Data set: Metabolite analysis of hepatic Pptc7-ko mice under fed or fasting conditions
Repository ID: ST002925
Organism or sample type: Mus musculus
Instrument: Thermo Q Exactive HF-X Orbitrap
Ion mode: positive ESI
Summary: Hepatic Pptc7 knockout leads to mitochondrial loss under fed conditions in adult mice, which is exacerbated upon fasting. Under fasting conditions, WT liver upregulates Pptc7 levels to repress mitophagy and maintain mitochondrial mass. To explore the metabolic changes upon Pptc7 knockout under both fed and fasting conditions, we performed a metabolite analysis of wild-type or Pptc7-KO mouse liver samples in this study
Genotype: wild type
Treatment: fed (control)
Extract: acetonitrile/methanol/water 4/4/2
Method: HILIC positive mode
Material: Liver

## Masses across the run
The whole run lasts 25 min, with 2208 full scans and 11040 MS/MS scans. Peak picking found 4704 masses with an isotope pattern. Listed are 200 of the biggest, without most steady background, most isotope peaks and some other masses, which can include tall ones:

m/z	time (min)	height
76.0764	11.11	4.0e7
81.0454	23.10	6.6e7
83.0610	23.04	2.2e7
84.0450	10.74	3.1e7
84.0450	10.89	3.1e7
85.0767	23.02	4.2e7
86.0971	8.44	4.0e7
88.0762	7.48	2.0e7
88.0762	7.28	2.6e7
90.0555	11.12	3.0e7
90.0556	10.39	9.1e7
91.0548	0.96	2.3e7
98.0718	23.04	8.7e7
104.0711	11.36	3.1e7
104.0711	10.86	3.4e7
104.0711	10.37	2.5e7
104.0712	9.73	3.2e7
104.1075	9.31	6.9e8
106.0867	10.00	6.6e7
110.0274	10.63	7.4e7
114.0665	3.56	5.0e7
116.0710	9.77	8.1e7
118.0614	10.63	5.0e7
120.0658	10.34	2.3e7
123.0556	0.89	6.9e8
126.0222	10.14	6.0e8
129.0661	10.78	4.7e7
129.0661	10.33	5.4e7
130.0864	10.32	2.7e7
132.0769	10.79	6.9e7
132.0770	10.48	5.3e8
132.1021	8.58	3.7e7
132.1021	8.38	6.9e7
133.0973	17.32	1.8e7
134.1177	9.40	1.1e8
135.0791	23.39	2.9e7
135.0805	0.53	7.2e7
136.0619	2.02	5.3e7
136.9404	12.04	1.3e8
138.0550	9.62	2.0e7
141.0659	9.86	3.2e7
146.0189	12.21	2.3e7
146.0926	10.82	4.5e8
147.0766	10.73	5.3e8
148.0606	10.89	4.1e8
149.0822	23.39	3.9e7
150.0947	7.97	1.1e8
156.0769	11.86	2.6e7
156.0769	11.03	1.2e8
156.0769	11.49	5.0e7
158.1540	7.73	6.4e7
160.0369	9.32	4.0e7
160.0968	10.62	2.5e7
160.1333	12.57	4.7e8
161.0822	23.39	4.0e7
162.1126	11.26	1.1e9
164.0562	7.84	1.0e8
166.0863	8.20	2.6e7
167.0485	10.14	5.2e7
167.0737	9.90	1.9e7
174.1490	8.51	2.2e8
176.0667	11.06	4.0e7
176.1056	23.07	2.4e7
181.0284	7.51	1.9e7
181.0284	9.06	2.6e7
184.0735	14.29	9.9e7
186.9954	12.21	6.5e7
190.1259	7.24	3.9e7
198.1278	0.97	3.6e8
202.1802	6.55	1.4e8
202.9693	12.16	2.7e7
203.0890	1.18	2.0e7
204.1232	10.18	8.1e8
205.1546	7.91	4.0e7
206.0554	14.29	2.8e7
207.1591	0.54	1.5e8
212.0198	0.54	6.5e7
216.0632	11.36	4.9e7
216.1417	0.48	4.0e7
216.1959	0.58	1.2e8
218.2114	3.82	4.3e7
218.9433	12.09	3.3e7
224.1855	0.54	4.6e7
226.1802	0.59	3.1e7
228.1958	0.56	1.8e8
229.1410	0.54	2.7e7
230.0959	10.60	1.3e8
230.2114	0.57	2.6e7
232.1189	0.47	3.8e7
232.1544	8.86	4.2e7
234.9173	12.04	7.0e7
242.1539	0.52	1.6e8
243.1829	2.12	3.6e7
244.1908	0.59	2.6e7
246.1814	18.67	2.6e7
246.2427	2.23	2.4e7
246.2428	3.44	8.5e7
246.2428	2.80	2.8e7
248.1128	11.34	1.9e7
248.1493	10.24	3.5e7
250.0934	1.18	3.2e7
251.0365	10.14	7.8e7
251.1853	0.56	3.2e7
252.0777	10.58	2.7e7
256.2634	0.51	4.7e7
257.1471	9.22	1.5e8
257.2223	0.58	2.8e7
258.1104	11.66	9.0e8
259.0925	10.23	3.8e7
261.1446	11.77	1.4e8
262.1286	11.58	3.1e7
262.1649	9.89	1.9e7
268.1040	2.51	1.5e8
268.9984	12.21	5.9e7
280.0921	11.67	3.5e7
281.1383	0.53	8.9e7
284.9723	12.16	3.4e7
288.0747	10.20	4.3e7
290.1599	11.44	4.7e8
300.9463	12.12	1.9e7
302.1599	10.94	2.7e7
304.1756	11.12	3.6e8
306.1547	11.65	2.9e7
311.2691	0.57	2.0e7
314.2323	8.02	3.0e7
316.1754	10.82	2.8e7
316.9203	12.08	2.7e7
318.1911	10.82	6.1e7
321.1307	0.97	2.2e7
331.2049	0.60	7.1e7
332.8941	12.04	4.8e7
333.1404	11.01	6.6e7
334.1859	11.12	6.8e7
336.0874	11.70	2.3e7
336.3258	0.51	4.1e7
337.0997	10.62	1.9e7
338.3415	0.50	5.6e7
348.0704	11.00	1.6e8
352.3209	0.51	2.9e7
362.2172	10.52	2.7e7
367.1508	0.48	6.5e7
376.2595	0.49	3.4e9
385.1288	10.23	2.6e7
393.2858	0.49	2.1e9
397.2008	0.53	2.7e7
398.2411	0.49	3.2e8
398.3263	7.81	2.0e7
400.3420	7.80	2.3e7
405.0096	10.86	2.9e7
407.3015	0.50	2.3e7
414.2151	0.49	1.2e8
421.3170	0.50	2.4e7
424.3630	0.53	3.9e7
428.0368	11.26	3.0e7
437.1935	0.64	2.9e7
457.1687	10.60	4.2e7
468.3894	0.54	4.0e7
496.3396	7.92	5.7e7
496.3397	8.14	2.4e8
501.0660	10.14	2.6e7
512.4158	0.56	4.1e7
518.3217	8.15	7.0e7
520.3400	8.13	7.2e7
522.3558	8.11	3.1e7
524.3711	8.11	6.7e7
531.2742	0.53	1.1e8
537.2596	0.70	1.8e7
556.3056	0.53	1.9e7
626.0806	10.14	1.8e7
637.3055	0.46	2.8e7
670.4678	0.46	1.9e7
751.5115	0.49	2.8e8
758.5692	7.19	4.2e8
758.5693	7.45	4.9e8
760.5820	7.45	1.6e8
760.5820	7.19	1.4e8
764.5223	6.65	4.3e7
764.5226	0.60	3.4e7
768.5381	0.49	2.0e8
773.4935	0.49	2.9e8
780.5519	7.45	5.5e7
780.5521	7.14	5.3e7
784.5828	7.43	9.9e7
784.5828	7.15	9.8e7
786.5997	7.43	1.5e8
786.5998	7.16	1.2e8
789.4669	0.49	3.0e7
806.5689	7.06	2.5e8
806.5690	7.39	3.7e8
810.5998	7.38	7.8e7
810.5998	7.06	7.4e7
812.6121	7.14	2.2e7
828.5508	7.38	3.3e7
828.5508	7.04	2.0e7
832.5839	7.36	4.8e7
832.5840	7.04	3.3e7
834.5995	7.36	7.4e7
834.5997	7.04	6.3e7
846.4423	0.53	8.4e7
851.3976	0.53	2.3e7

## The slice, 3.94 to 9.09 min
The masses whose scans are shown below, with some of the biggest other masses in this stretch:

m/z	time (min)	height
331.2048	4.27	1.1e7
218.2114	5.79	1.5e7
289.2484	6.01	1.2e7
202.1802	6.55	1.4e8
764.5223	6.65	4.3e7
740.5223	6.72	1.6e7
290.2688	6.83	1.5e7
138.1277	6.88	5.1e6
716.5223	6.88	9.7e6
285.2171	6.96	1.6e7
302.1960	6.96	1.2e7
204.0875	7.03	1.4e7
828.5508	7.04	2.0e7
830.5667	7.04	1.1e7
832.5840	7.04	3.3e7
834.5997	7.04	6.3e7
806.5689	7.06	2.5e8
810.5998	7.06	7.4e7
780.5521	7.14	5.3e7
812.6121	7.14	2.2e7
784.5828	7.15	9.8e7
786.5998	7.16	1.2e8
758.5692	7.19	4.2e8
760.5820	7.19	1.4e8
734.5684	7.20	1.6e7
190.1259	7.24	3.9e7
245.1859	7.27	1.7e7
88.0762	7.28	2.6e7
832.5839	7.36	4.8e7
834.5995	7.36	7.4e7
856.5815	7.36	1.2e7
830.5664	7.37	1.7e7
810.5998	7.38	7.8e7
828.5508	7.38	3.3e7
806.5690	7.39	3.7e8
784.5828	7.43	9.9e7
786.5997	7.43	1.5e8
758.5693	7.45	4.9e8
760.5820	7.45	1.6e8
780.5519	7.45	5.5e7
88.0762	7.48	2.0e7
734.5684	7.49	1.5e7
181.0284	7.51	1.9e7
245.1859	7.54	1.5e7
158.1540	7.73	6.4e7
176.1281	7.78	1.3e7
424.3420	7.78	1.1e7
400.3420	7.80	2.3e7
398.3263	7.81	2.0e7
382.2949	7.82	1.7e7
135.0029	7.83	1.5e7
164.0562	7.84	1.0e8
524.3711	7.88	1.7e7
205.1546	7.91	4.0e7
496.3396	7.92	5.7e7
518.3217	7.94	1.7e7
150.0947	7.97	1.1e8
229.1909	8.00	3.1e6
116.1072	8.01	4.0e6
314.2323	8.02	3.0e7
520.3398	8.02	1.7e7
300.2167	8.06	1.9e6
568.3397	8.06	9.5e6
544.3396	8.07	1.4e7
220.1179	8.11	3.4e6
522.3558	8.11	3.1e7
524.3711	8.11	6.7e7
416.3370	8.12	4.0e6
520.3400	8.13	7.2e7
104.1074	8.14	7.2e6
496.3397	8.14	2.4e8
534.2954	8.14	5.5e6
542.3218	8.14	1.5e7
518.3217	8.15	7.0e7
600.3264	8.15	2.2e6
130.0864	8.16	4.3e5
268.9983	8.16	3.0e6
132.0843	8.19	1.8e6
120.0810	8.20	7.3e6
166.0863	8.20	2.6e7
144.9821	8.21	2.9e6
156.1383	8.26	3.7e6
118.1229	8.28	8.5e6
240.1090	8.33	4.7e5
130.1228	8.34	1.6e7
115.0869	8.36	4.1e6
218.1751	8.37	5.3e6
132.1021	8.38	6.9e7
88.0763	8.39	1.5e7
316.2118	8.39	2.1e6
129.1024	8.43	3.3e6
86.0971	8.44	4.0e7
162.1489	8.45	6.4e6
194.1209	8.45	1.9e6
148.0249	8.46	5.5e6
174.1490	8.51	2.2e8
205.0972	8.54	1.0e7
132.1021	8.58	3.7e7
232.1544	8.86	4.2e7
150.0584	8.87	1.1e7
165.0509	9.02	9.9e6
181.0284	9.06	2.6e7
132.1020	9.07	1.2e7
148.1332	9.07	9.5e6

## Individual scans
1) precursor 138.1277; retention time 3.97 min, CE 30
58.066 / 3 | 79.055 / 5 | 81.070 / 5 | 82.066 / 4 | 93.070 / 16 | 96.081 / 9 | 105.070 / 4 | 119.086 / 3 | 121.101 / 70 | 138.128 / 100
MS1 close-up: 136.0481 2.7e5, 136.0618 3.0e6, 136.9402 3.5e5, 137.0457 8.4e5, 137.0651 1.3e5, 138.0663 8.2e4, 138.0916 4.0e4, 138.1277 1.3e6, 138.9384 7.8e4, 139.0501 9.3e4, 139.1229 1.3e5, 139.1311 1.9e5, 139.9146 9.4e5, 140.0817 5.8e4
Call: Ion formula C9H16N+; adduct and structure open.
Assigned peaks: 58.066 C3H8N+ (loss of C6H8); 79.055 C6H7+ (loss of C3H9N); 81.070 C6H9+ (loss of C3H7N); 82.066 C5H8N+ (loss of C4H8); 93.070 C7H9+ (loss of C2H7N); 96.081 C6H10N+ (loss of C3H6); 121.101 C9H13+ (loss of NH3); 138.128 precursor

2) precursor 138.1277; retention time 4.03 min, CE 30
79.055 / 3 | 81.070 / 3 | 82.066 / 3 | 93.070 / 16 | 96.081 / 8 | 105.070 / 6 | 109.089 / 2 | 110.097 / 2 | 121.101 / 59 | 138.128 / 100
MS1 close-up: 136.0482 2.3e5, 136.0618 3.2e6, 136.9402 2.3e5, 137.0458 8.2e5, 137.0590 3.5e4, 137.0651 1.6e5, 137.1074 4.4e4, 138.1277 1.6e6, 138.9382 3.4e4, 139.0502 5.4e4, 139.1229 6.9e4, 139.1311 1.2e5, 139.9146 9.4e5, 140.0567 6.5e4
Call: Ion formula C9H16N+; adduct and structure open.
Assigned peaks: 79.055 C6H7+ (loss of C3H9N); 81.070 C6H9+ (loss of C3H7N); 82.066 C5H8N+ (loss of C4H8); 93.070 C7H9+ (loss of C2H7N); 96.081 C6H10N+ (loss of C3H6); 121.101 C9H13+ (loss of NH3); 138.128 precursor

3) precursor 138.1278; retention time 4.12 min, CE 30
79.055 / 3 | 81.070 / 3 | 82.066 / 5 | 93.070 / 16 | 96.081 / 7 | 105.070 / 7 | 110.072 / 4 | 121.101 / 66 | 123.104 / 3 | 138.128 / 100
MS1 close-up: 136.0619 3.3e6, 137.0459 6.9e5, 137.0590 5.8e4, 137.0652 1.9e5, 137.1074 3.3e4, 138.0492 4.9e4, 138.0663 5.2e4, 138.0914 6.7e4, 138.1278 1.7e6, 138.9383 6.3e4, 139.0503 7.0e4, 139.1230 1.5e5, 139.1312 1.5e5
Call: Ion formula C9H16N+; adduct and structure open.
Assigned peaks: 79.055 C6H7+ (loss of C3H9N); 81.070 C6H9+ (loss of C3H7N); 82.066 C5H8N+ (loss of C4H8); 93.070 C7H9+ (loss of C2H7N); 96.081 C6H10N+ (loss of C3H6); 121.101 C9H13+ (loss of NH3); 138.128 precursor

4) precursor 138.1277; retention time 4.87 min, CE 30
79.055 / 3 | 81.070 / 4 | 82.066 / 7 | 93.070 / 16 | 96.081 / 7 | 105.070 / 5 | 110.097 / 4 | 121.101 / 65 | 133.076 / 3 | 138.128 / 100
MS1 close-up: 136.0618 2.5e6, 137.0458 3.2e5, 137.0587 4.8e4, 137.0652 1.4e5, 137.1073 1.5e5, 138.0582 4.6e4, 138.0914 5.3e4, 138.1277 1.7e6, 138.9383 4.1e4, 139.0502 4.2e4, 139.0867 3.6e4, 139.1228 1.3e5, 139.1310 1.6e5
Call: Ion formula C9H16N+; adduct and structure open.
Assigned peaks: 79.055 C6H7+ (loss of C3H9N); 81.070 C6H9+ (loss of C3H7N); 82.066 C5H8N+ (loss of C4H8); 93.070 C7H9+ (loss of C2H7N); 96.081 C6H10N+ (loss of C3H6); 110.097 C7H12N+ (loss of C2H4); 121.101 C9H13+ (loss of NH3); 138.128 precursor

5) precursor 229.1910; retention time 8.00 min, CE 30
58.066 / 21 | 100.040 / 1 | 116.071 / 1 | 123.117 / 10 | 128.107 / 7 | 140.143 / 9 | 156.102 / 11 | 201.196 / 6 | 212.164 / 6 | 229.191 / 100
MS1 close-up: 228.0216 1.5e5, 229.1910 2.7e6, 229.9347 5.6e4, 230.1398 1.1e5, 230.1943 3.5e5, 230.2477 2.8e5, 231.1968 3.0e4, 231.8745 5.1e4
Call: Best ion formula, uncertain: C12H25N2O2+.
Assigned peaks: 58.066 C3H8N+; 100.040 C4H6NO2+; 116.071 C5H10NO2+; 123.117 C9H15+; 128.107 C7H14NO+; 140.143 C9H18N+ (loss of C3H7NO2); 156.102 C8H14NO2+ (loss of C4H11N); 201.196 C11H25N2O+ (loss of CO); 212.164 C12H22NO2+ (loss of NH3); 229.191 precursor
Candidates for C12H24N2O2 [M+H]+, with the chance of each: 8% (2,2,6,6-tetramethylpiperidin-4-yl) 3-aminopropanoate, CC1(C)CC(OC(=O)CCN)CC(C)(C)N1; 3% 2-methoxy-N-(2,2,6,6-tetramethylpiperidin-4-yl)acetamide, COCC(=O)NC1CC(C)(C)NC(C)(C)C1; 89% something else

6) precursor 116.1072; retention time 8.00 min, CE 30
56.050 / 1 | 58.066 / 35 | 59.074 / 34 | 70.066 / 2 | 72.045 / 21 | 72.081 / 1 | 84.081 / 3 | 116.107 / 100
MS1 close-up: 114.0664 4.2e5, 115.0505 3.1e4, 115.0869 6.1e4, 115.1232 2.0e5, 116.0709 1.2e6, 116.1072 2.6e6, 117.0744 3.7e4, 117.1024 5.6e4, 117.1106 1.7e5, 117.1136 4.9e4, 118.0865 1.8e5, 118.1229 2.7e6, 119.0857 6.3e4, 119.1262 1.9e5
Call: Ion formula C6H14NO+; adduct and structure open.
Assigned peaks: 56.050 C3H6N+ (loss of C3H8O); 58.066 C3H8N+ (loss of C3H6O); 70.066 C4H8N+ (loss of C2H6O); 72.045 C3H6NO+ (loss of C3H8); 72.081 C4H10N+ (loss of C2H4O); 84.081 C5H10N+ (loss of CH4O); 116.107 precursor
Candidates for C6H14NO [M]+, with the chance of each: 36% Acetonyltrimethylammonium, CC(=O)C[N+](C)(C)C; 4% 2-methoxyethenyl(trimethyl)azanium, COC=C[N+](C)(C)C; 3% trimethyl(prop-2-enoxy)azanium, C=CCO[N+](C)(C)C; 57% something else

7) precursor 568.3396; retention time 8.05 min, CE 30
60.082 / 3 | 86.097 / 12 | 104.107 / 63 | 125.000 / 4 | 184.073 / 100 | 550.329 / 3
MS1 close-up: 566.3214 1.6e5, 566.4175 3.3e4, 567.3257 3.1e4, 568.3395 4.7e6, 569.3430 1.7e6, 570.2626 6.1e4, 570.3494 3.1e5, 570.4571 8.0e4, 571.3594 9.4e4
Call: LPC 22:6, C30H50NO7P, [M+H]+; lysophosphatidylcholine by its class-specific fragments. Double-bond position and branching are not determined.
Assigned peaks: 86.097 C5H12N+; 104.107 C5H14NO+; 184.073 C5H15NO4P+

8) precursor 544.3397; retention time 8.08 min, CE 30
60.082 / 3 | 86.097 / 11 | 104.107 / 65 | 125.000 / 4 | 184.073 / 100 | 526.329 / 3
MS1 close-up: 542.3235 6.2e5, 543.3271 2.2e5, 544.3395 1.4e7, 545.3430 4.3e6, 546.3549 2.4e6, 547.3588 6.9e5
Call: Fragments are those of a lysophosphatidylcholine. Mass fits LPC 20:4, C28H50NO7P, as [M+H]+. The chain is known only by its carbons and double bonds.
Assigned peaks: 86.097 C5H12N+; 104.107 C5H14NO+; 184.073 C5H15NO4P+

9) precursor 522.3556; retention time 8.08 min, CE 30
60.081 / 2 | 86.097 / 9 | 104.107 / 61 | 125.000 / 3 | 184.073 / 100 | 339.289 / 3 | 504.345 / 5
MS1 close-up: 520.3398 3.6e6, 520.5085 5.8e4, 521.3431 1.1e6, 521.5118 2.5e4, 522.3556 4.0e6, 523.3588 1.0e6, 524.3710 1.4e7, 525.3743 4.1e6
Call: [M+H]+ of LPC 18:1, C26H52NO7P (rule-based lipid annotation). Double-bond position and branching are not determined.
Assigned peaks: 86.097 C5H12N+; 104.107 C5H14NO+; 184.073 C5H15NO4P+

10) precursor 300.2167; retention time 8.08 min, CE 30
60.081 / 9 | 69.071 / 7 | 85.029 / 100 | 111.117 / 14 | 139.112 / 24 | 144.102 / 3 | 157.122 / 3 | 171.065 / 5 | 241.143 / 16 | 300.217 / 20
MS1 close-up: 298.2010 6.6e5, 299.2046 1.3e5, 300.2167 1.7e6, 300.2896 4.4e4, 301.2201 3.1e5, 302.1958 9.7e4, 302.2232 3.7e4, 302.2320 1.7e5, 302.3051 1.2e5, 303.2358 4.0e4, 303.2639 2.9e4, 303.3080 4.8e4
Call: [M+H]+ of CAR 9:1, C16H29NO4 (rule-based lipid annotation).
Assigned peaks: 60.081 C3H10N+; 69.071 C5H9+; 85.029 C4H5O2+; 111.117 C8H15+; 139.112 C9H15O+; 171.065 C8H11O4+; 241.143 C13H21O4+ (loss of C3H9N); 300.217 precursor

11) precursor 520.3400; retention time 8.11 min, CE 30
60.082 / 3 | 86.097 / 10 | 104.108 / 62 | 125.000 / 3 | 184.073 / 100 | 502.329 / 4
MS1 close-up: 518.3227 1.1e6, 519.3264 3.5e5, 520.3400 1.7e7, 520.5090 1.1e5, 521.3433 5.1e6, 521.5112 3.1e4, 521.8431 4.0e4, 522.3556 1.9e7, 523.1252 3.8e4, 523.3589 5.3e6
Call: LPC 18:2, C26H50NO7P, [M+H]+; lysophosphatidylcholine by its class-specific fragments. The chain is known only by its carbons and double bonds.
Assigned peaks: 86.097 C5H12N+; 104.108 C5H14NO+; 184.073 C5H15NO4P+; 502.329 C26H49NO6P+ (loss of H2O)

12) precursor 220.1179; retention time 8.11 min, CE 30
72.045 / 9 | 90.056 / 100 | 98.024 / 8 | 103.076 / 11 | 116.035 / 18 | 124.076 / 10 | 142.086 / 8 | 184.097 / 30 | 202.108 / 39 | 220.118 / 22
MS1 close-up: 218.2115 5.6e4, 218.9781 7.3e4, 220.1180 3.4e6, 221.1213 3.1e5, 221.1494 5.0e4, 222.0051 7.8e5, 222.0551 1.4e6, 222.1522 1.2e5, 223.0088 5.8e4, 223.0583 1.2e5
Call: Neutral formula C9H17NO5 ([M+H]+); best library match pantothenic acid, SMILES C(C)(C)(CO)C(O)C(=O)NCCC(=O)O.
Assigned peaks: 72.045 C3H6NO+; 90.056 C3H8NO2+; 98.024 C4H4NO2+; 103.076 C5H11O2+ (piece *C(O)C(C)(C)CO); 116.035 C4H6NO3+ (piece *C(=O)NCCC(=O)O); 124.076 C7H10NO+; 142.086 C7H12NO2+ (loss of C2H6O3); 184.097 C9H14NO3+ (loss of 2 H2O); 202.108 C9H16NO4+ (loss of H2O); 220.118 precursor

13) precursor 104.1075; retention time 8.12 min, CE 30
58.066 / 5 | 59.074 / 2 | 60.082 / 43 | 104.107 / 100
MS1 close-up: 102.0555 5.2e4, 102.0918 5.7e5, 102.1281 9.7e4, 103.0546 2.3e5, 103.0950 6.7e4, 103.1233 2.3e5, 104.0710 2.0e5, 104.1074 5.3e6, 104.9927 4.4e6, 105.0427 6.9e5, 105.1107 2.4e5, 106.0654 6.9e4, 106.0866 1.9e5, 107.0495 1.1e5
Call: C5H14NO, seen as [M]+; assigned to Choline, C[N+](C)(C)CCO.
Assigned peaks: 58.066 C3H8N+ dimethyliminium; 60.082 C3H10N+ protonated trimethylamine; 104.107 precursor
Candidates for C5H14NO [M]+, with the chance of each: 93% Choline, C[N+](C)(C)CCO; 7% something else

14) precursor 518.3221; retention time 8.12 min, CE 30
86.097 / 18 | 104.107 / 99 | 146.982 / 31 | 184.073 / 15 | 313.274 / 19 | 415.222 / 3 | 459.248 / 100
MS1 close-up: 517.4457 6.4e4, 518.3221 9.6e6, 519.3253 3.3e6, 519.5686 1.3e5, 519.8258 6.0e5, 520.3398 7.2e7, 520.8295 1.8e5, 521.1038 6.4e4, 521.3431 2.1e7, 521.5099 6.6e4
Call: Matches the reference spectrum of LPC 16:0: C24H50NO7P, ion [M+Na]+.
Assigned peaks: 86.097 C5H12N+; 104.107 C5H14NO+; 146.982 C2H5NaO4P+; 459.248 C21H41NaO7P+ (loss of C3H9N)

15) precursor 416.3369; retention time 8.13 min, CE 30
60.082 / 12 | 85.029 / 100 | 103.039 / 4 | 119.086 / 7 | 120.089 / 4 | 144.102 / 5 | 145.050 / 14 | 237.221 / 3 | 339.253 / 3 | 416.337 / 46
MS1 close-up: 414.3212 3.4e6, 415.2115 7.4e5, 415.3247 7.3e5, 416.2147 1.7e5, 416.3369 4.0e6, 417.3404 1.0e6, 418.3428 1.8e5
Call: Lipid: CAR 16:0;O (C23H45NO5, [M+H]+).
Assigned peaks: 60.082 C3H10N+; 85.029 C4H5O2+; 119.086 C9H11+; 144.102 C7H14NO2+; 145.050 C6H9O4+; 416.337 precursor

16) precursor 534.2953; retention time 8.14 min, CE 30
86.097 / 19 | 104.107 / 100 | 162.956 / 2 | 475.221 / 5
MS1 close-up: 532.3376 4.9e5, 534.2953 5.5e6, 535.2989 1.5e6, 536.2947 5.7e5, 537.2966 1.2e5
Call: Comes out with scan 14, and together they fit one molecule, C24H50NO7P, as [M+Na]+ there and [M+K]+ here. Likely the lipid LPC 16:0 (C24H50NO7P, [M+K]+).
Assigned peaks: 86.097 C5H12N+; 104.107 C5H14NO+

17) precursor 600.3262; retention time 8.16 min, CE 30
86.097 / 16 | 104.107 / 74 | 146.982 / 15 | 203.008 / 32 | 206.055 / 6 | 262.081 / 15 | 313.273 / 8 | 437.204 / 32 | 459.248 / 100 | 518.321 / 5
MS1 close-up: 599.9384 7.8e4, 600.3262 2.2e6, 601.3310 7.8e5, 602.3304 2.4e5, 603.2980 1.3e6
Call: Fragments with one fitting formula: 104.107 C5H14NO+, 86.097 C5H12N+. No confident formula. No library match.

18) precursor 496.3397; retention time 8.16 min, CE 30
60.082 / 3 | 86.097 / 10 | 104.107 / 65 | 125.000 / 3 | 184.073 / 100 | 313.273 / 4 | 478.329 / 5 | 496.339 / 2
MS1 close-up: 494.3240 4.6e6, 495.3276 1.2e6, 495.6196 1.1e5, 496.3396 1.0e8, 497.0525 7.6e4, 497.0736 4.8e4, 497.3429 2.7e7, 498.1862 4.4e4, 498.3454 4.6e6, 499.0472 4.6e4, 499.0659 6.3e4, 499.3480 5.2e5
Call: Comes out with scan 14, and together they fit one molecule, C24H50NO7P, as [M+Na]+ there and [M+H]+ here. LPC 16:0, C24H50NO7P, [M+H]+; lysophosphatidylcholine by its class-specific fragments. Branching and the place of the chain on the backbone are not determined.
Assigned peaks: 86.097 C5H12N+; 104.107 C5H14NO+; 184.073 C5H15NO4P+; 496.339 precursor

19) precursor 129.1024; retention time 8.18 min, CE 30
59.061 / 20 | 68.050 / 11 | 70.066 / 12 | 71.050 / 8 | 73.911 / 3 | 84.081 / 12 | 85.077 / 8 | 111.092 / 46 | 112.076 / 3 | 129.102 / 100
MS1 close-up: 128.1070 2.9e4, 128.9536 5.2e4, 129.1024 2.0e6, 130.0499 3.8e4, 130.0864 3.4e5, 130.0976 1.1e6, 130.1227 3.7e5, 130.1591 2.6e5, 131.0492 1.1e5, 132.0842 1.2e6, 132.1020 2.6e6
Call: Ion C6H13N2O+, likely [M+H]+ of C6H12N2O; structure open.
Assigned peaks: 59.061 C2H7N2+ (loss of C4H6O); 68.050 C4H6N+ (loss of C2H7NO); 70.066 C4H8N+ (loss of C2H5NO); 71.050 C4H7O+ (loss of C2H6N2); 84.081 C5H10N+ (loss of CH3NO); 85.077 C4H9N2+ (loss of C2H4O); 111.092 C6H11N2+ (loss of H2O); 112.076 C6H10NO+ (loss of NH3); 129.102 precursor

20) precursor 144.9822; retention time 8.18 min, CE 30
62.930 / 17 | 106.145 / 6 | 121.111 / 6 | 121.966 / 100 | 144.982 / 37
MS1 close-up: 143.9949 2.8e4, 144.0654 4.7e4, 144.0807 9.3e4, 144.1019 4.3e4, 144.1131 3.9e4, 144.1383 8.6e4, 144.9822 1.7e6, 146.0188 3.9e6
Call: Reads as inorganic or metal-containing ion.

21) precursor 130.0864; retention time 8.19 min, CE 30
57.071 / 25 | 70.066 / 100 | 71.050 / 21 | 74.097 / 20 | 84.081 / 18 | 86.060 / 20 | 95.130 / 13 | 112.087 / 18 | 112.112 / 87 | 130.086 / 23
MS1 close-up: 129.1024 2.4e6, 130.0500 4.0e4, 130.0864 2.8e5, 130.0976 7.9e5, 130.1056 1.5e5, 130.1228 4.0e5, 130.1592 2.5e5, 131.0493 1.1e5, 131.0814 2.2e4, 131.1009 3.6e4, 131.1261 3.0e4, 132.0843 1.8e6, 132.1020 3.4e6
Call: Ion C6H12NO2+, likely [M+H]+ of C6H11NO2; structure open. The spectrum may be mixed.
Assigned peaks: 57.071 C4H9+ (loss of C2H3NO2); 70.066 C4H8N+ (loss of C2H4O2); 71.050 C4H7O+ (loss of C2H5NO); 74.097 C4H12N+ (loss of C2O2); 84.081 C5H10N+ (loss of CH2O2); 86.060 C4H8NO+ (loss of C2H4O); 130.086 precursor

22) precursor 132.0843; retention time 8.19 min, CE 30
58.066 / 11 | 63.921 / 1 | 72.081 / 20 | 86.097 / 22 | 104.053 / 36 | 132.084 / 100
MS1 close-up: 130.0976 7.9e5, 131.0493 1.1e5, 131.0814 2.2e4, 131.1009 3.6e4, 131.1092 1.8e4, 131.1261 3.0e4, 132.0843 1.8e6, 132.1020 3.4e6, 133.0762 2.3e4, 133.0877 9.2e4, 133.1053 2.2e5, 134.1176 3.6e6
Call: Ion formula C6H14NS+; adduct and structure open.
Assigned peaks: 58.066 C3H8N+ (loss of C3H6S); 72.081 C4H10N+ (loss of C2H4S); 86.097 C5H12N+ (loss of CH2S); 104.053 C4H10NS+ (loss of C2H4); 132.084 precursor
Candidates for C6H14NS [M]+, with the chance of each: 22% 3-ethyl-3-methyl-1,3-thiazolidin-3-ium, CC[N+]1(C)CCSC1; 78% something else

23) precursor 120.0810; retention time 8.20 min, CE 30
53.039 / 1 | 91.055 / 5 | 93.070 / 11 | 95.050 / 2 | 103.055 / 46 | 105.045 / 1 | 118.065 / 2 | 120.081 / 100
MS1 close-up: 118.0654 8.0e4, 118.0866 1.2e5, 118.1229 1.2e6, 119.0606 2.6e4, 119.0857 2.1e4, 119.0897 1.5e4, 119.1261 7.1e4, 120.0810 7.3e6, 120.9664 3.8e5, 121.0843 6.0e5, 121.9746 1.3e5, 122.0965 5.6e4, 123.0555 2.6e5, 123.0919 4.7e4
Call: Ion formula C8H10N+; adduct and structure open. May be an in-source fragment.
Assigned peaks: 91.055 C7H7+ (loss of CH3N); 93.070 C7H9+ (loss of HCN); 103.055 C8H7+ (loss of NH3); 120.081 precursor

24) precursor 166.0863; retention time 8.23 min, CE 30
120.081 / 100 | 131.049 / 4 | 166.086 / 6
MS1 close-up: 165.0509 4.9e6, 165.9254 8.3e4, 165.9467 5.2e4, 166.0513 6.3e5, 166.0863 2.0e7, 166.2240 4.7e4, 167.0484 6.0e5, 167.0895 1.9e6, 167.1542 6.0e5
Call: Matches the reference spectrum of Phenylalanine. Formula C9H11NO2, ion [M+H]+, structure NC(Cc1ccccc1)C(=O)O.
Assigned peaks: 120.081 C8H10N+ (loss of CH2O2); 131.049 C9H7O+ (loss of H2O + NH3); 166.086 precursor

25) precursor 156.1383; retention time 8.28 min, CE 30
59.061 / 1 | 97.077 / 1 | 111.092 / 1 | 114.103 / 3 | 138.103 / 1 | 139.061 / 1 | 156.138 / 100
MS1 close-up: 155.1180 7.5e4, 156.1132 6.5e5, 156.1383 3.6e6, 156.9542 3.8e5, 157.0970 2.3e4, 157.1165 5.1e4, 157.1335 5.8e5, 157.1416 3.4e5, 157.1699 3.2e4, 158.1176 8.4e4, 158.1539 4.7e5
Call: Ion formula C9H18NO+; adduct and structure open. This ion alone may not settle the call.

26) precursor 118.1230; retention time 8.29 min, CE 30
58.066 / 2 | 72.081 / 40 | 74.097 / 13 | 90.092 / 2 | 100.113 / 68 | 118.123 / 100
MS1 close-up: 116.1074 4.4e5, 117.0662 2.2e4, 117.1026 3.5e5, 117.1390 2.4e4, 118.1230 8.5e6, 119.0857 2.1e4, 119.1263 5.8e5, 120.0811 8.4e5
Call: N,N-Diethylethanolamine, CCN(CC)CCO or a close isomer (C6H15NO, [M+H]+). Class: Organonitrogen compounds.
Assigned peaks: 72.081 C4H10N+ (loss of C2H6O); 74.097 C4H12N+ (loss of C2H4O); 100.113 C6H14N+ (loss of H2O); 118.123 precursor
Candidates for C6H15NO [M+H]+, with the chance of each: 48% N,N-Diethylethanolamine, CCN(CC)CCO; 52% something else

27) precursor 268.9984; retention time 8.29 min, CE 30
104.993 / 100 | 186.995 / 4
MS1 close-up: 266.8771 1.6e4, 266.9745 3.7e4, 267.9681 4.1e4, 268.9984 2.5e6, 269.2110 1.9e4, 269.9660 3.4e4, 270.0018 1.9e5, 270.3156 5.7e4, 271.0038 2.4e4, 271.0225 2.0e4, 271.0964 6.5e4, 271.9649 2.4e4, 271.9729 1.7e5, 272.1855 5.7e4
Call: Reads as salt cluster ion (C6H9O6Na4+). This scan alone may not settle the call.

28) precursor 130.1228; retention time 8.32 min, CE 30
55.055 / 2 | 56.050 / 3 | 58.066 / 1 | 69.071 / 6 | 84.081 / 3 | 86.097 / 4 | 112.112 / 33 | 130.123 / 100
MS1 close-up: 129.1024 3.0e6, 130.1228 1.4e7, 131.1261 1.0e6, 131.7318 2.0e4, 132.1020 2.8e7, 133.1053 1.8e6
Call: Ion formula C7H16NO+; adduct and structure open.
Assigned peaks: 55.055 C4H7+ (loss of C3H9NO); 56.050 C3H6N+ (loss of C4H10O); 58.066 C3H8N+ (loss of C4H8O); 69.071 C5H9+ (loss of C2H7NO); 84.081 C5H10N+ (loss of C2H6O); 86.097 C5H12N+ (loss of C2H4O); 112.112 C7H14N+ (loss of H2O); 130.123 precursor

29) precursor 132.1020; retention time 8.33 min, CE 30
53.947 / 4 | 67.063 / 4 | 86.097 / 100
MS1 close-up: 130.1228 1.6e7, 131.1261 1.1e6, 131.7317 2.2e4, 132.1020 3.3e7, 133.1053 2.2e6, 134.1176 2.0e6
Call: Ion C6H14NO2+, likely [M+H]+ of C6H13NO2; structure open.
Assigned peaks: 86.097 C5H12N+ (loss of CH2O2)
Candidates for C6H13NO2 [M+H]+, with the chance of each: 27% Isoleucine, CCC(C)C(N)C(=O)O; 5% Leucine, CC(C)CC(N)C(=O)O; 68% something else

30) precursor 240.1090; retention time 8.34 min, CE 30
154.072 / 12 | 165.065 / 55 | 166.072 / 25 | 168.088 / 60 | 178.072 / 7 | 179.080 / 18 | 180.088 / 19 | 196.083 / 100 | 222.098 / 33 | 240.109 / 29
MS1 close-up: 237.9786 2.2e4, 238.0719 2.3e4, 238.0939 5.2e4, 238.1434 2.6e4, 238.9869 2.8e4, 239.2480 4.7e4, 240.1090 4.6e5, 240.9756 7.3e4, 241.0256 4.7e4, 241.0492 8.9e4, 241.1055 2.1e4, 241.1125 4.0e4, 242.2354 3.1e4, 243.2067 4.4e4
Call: Dihydrobiopterin, C9H13N5O3, [M+H]+, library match (level 2). SMILES CC(O)C(O)C1=Nc2c([nH]c(N)nc2=O)NC1 Isomers are not excluded.
Assigned peaks: 154.072 C5H8N5O+ (loss of C4H6O2); 165.065 C6H7N5O+•; 166.072 C6H8N5O+ (piece *C1=Nc2c([nH]c(N)nc2=O)NC1); 168.088 C6H10N5O+ (loss of C3H4O2); 178.072 C7H8N5O+ (loss of C2H6O2); 179.080 C7H9N5O+•; 180.088 C7H10N5O+ (loss of C2H4O2); 196.083 C7H10N5O2+ (loss of C2H4O); 222.098 C9H12N5O2+ (loss of H2O); 240.109 precursor

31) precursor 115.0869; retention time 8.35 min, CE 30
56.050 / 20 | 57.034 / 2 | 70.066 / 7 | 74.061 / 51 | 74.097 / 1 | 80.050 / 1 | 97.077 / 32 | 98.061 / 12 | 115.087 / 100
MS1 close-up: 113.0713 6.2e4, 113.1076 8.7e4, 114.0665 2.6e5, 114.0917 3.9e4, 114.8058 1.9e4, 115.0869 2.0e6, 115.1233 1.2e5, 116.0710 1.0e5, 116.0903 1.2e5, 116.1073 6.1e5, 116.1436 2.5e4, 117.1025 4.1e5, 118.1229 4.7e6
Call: Ion formula C5H11N2O+; adduct and structure open.
Assigned peaks: 56.050 C3H6N+ (loss of C2H5NO); 57.034 C3H5O+ (loss of C2H6N2); 70.066 C4H8N+ (loss of CH3NO); 74.061 C3H8NO+ (loss of C2H3N); 97.077 C5H9N2+ (loss of H2O); 98.061 C5H8NO+ (loss of NH3); 115.087 precursor

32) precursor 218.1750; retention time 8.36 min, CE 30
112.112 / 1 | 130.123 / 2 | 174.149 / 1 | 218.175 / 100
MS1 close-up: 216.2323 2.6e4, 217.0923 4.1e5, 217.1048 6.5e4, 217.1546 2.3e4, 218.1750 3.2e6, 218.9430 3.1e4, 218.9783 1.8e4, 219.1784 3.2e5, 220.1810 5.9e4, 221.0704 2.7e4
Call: Ion formula C11H24NO3+; adduct and structure open.
Assigned peaks: 112.112 C7H14N+; 130.123 C7H16NO+ (loss of C4H8O2); 174.149 C9H20NO2+ (loss of C2H4O); 218.175 precursor

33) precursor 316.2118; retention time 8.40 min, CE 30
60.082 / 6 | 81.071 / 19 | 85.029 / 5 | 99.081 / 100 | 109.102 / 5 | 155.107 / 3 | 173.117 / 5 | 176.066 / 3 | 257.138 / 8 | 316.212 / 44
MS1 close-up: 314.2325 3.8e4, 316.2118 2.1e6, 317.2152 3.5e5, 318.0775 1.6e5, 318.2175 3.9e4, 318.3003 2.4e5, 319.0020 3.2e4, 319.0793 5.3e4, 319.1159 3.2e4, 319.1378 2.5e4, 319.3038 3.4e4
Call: Ion formula C16H30NO5+; adduct and structure open.
Assigned peaks: 60.082 C3H10N+; 81.071 C6H9+; 85.029 C4H5O2+; 99.081 C6H11O+; 109.102 C8H13+; 173.117 C9H17O3+; 257.138 C13H21O5+ (loss of C3H9N); 316.212 precursor

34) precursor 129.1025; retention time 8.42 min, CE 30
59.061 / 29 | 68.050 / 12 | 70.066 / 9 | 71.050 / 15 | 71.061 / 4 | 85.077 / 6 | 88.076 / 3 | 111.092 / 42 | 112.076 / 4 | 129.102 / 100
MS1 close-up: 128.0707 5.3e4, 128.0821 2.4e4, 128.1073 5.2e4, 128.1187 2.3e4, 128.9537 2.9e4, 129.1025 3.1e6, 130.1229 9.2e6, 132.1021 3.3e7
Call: Ion C6H13N2O+, likely [M+H]+ of C6H12N2O; structure open.
Assigned peaks: 59.061 C2H7N2+ (loss of C4H6O); 68.050 C4H6N+ (loss of C2H7NO); 70.066 C4H8N+ (loss of C2H5NO); 71.050 C4H7O+ (loss of C2H6N2); 71.061 C3H7N2+ (loss of C3H6O); 85.077 C4H9N2+ (loss of C2H4O); 88.076 C4H10NO+ (loss of C2H3N); 111.092 C6H11N2+ (loss of H2O); 112.076 C6H10NO+ (loss of NH3); 129.102 precursor

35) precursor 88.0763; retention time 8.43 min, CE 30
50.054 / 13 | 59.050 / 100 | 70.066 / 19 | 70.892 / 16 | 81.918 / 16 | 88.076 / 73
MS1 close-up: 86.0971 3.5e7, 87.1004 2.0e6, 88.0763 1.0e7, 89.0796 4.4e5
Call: Mass differences fit H2O to 70.066. Fragments with one fitting formula: 70.066 C4H8N+, 59.050 C3H7O+. No confident formula. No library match.

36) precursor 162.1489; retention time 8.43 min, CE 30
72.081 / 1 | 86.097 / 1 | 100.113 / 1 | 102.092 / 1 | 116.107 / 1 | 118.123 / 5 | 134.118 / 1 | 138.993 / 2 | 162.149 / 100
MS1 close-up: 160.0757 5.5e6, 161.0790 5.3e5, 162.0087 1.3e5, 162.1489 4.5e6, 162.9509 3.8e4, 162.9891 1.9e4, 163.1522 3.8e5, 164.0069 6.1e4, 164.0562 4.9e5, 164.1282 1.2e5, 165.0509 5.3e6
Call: Ion C8H20NO2+, likely [M]+ of C8H20NO2; structure open.
Assigned peaks: 72.081 C4H10N+ (loss of C4H10O2); 86.097 C5H12N+ (loss of C3H8O2); 100.113 C6H14N+ (loss of C2H6O2); 102.092 C5H12NO+ (loss of C3H8O); 116.107 C6H14NO+ (loss of C2H6O); 118.123 C6H16NO+ (loss of C2H4O); 134.118 C6H16NO2+ (loss of C2H4); 162.149 precursor
Candidates for C8H20NO2 [M]+, with the chance of each: 49% diethyl-bis(2-hydroxyethyl)azanium, CC[N+](CC)(CCO)CCO; 3% triethyl(2-hydroxyethoxy)azanium, CC[N+](CC)(CC)OCCO; 48% something else

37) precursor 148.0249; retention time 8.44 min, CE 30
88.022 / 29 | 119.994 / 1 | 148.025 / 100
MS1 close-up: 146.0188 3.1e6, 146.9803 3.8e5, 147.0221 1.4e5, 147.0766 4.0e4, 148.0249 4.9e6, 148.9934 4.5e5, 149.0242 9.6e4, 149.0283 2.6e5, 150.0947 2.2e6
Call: Ion formula C5H10NS2+; adduct and structure open.
Assigned peaks: 88.022 C3H6NS+ (loss of C2H4S); 148.025 precursor

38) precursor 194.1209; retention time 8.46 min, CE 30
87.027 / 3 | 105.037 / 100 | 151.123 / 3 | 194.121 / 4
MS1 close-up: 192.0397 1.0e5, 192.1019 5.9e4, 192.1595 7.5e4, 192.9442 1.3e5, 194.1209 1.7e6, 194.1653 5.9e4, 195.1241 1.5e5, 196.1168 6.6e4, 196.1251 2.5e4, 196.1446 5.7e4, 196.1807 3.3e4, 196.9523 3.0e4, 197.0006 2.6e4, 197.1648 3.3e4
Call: Best ion formula, uncertain: C8H20NO2S+. Class: Organonitrogen compounds.
Assigned peaks: 105.037 C4H9OS+ (loss of C4H11NO); 194.121 precursor

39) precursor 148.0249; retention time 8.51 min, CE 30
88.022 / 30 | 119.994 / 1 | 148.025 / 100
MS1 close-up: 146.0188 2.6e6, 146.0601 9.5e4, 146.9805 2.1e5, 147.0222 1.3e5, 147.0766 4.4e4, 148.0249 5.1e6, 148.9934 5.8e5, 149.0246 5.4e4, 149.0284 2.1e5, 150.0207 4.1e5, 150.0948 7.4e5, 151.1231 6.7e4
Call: Ion formula C5H10NS2+; adduct and structure open.
Assigned peaks: 88.022 C3H6NS+ (loss of C2H4S); 148.025 precursor

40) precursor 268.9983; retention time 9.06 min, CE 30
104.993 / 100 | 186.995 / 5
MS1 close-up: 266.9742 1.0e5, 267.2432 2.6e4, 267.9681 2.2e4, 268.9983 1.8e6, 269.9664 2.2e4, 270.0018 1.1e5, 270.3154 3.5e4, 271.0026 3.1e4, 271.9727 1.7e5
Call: Reads as salt cluster ion (C6H9O6Na4+). This scan alone may not settle the call.

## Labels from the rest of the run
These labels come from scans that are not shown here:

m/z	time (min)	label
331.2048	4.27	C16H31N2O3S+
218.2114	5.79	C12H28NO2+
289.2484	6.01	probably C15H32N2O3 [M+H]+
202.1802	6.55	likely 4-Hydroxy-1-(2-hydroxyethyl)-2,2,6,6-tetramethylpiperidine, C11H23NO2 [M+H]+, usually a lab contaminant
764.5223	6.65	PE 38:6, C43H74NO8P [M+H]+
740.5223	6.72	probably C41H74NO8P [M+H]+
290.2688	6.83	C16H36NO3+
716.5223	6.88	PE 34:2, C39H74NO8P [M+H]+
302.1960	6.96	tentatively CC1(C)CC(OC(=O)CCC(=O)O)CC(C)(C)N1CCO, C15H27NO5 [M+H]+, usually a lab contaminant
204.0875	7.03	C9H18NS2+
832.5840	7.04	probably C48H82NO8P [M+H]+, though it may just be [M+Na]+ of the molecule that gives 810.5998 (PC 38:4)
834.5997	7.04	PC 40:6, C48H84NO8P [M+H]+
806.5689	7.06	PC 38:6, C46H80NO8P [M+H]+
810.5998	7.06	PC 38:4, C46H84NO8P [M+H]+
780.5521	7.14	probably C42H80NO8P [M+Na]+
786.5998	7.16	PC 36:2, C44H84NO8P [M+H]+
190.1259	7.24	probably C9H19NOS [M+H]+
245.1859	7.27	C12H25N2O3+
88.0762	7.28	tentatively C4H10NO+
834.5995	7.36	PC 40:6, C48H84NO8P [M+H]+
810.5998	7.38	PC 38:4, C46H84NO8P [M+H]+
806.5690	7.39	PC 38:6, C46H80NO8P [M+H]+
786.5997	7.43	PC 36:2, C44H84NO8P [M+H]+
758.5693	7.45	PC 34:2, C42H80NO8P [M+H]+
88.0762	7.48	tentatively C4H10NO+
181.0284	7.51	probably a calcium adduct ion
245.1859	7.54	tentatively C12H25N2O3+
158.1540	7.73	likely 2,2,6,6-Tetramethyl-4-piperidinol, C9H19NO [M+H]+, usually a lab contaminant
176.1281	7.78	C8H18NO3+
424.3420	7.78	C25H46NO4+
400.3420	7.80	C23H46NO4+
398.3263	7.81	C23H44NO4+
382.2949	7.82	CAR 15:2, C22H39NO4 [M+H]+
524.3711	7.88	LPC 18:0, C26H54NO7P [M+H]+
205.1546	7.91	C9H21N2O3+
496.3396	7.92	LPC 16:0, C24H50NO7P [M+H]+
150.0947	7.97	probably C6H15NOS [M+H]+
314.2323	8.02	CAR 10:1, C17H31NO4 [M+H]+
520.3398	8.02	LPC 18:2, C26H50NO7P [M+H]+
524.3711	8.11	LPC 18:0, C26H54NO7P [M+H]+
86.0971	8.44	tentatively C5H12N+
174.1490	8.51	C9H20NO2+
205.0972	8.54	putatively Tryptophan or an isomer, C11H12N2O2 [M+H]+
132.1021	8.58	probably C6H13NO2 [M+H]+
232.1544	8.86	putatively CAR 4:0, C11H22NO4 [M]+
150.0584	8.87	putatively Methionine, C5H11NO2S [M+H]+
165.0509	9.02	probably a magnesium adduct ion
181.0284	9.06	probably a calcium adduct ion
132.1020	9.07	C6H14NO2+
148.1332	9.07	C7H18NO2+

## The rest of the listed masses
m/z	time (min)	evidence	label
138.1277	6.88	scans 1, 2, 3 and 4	C9H16N+
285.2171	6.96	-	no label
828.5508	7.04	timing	probably [M+Na]+ of the molecule that gives 806.5689 (PC 38:6)
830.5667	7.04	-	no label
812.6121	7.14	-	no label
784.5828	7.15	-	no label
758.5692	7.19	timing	probably [M+H]+ of the molecule that gives 780.5521 (C42H80NO8P)
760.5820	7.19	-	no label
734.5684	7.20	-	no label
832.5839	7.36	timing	probably [M+Na]+ of the molecule that gives 810.5998 (PC 38:4)
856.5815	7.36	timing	probably [M+Na]+ of the molecule that gives 834.5995 (PC 40:6)
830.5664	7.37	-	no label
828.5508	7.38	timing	probably [M+Na]+ of the molecule that gives 806.5690 (PC 38:6)
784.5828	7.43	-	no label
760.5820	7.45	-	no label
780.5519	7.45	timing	probably [M+Na]+ of the molecule that gives 758.5693 (PC 34:2)
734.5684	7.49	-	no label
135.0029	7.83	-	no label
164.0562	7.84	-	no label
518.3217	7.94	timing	probably [M+Na]+ of the molecule that gives 496.3396 (LPC 16:0)
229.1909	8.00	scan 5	tentatively C12H25N2O2+
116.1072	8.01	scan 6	C6H14NO+
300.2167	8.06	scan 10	CAR 9:1, C16H29NO4 [M+H]+
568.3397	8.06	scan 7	LPC 22:6, C30H50NO7P [M+H]+
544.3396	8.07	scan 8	LPC 20:4, C28H50NO7P [M+H]+
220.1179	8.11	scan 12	putatively pantothenic acid, C9H17NO5 [M+H]+
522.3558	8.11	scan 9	LPC 18:1, C26H52NO7P [M+H]+
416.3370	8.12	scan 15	CAR 16:0;O, C23H45NO5 [M+H]+
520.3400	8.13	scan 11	LPC 18:2, C26H50NO7P [M+H]+
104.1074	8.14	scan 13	Choline, C5H14NO [M]+
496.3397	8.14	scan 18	LPC 16:0, C24H50NO7P [M+H]+
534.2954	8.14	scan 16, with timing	probably [M+K]+ of the molecule that gives 496.3397 (LPC 16:0)
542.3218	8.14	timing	probably [M+Na]+ of the molecule that gives 520.3400 (LPC 18:2)
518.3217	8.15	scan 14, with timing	probably [M+Na]+ of the molecule that gives 496.3397 (LPC 16:0)
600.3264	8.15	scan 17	no label
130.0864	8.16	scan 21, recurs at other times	probably C6H11NO2 [M+H]+ (the spectrum may be mixed) (perhaps background, or a peak's tail)
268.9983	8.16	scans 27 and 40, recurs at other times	probably a salt cluster ion (perhaps background, or a peak's tail)
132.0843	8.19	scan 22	C6H14NS+
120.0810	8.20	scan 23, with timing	C8H10N+, probably an in-source fragment of the molecule that gives 166.0863 (putatively Phenylalanine)
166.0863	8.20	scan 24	putatively Phenylalanine, C9H11NO2 [M+H]+
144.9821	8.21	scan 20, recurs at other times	probably an inorganic or metal-containing ion (perhaps background, or a peak's tail)
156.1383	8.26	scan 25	probably C9H18NO+
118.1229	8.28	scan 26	N,N-Diethylethanolamine or an isomer, C6H15NO [M+H]+, usually a lab contaminant
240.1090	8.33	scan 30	putatively Dihydrobiopterin, C9H13N5O3 [M+H]+
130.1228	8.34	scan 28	C7H16NO+
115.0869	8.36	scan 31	C5H11N2O+
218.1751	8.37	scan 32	C11H24NO3+
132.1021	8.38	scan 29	probably C6H13NO2 [M+H]+
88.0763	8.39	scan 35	no label
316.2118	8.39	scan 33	C16H30NO5+
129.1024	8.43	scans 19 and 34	probably C6H12N2O [M+H]+
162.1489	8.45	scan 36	probably C8H20NO2 [M]+
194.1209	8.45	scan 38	tentatively C8H20NO2S+
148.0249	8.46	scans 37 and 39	C5H10NS2+

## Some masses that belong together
- At 7.06 min, 2 masses probably come from one molecule, PC 38:6 (C46H80NO8P): 806.5689 [M+H]+ and 828.5508 [M+Na]+.
- At 7.14 min, 2 masses probably come from one molecule, C42H80NO8P: 780.5521 [M+Na]+ and 758.5692 [M+H]+.
- At 7.36 min, 2 masses probably come from one molecule, PC 40:6 (C48H84NO8P): 834.5995 [M+H]+ and 856.5815 [M+Na]+.
- At 7.38 min, 2 masses probably come from one molecule, PC 38:4 (C46H84NO8P): 810.5998 [M+H]+ and 832.5839 [M+Na]+.
- At 7.39 min, 2 masses probably come from one molecule, PC 38:6 (C46H80NO8P): 806.5690 [M+H]+ and 828.5508 [M+Na]+.
- At 7.45 min, 2 masses probably come from one molecule, PC 34:2 (C42H80NO8P): 758.5693 [M+H]+ and 780.5519 [M+Na]+.
- At 7.92 min, 2 masses probably come from one molecule, LPC 16:0 (C24H50NO7P): 496.3396 [M+H]+ and 518.3217 [M+Na]+.
- At 8.13 min, 2 masses probably come from one molecule, LPC 18:2 (C26H50NO7P): 520.3400 [M+H]+ and 542.3218 [M+Na]+.
- At 8.14 min, 3 masses probably come from one molecule, LPC 16:0 (C24H50NO7P): 496.3397 [M+H]+, 518.3217 [M+Na]+ and 534.2954 [M+K]+.
- At 8.20 min, 2 masses probably come from one molecule, putatively Phenylalanine (C9H11NO2): 166.0863 [M+H]+ and 120.0810 fragment.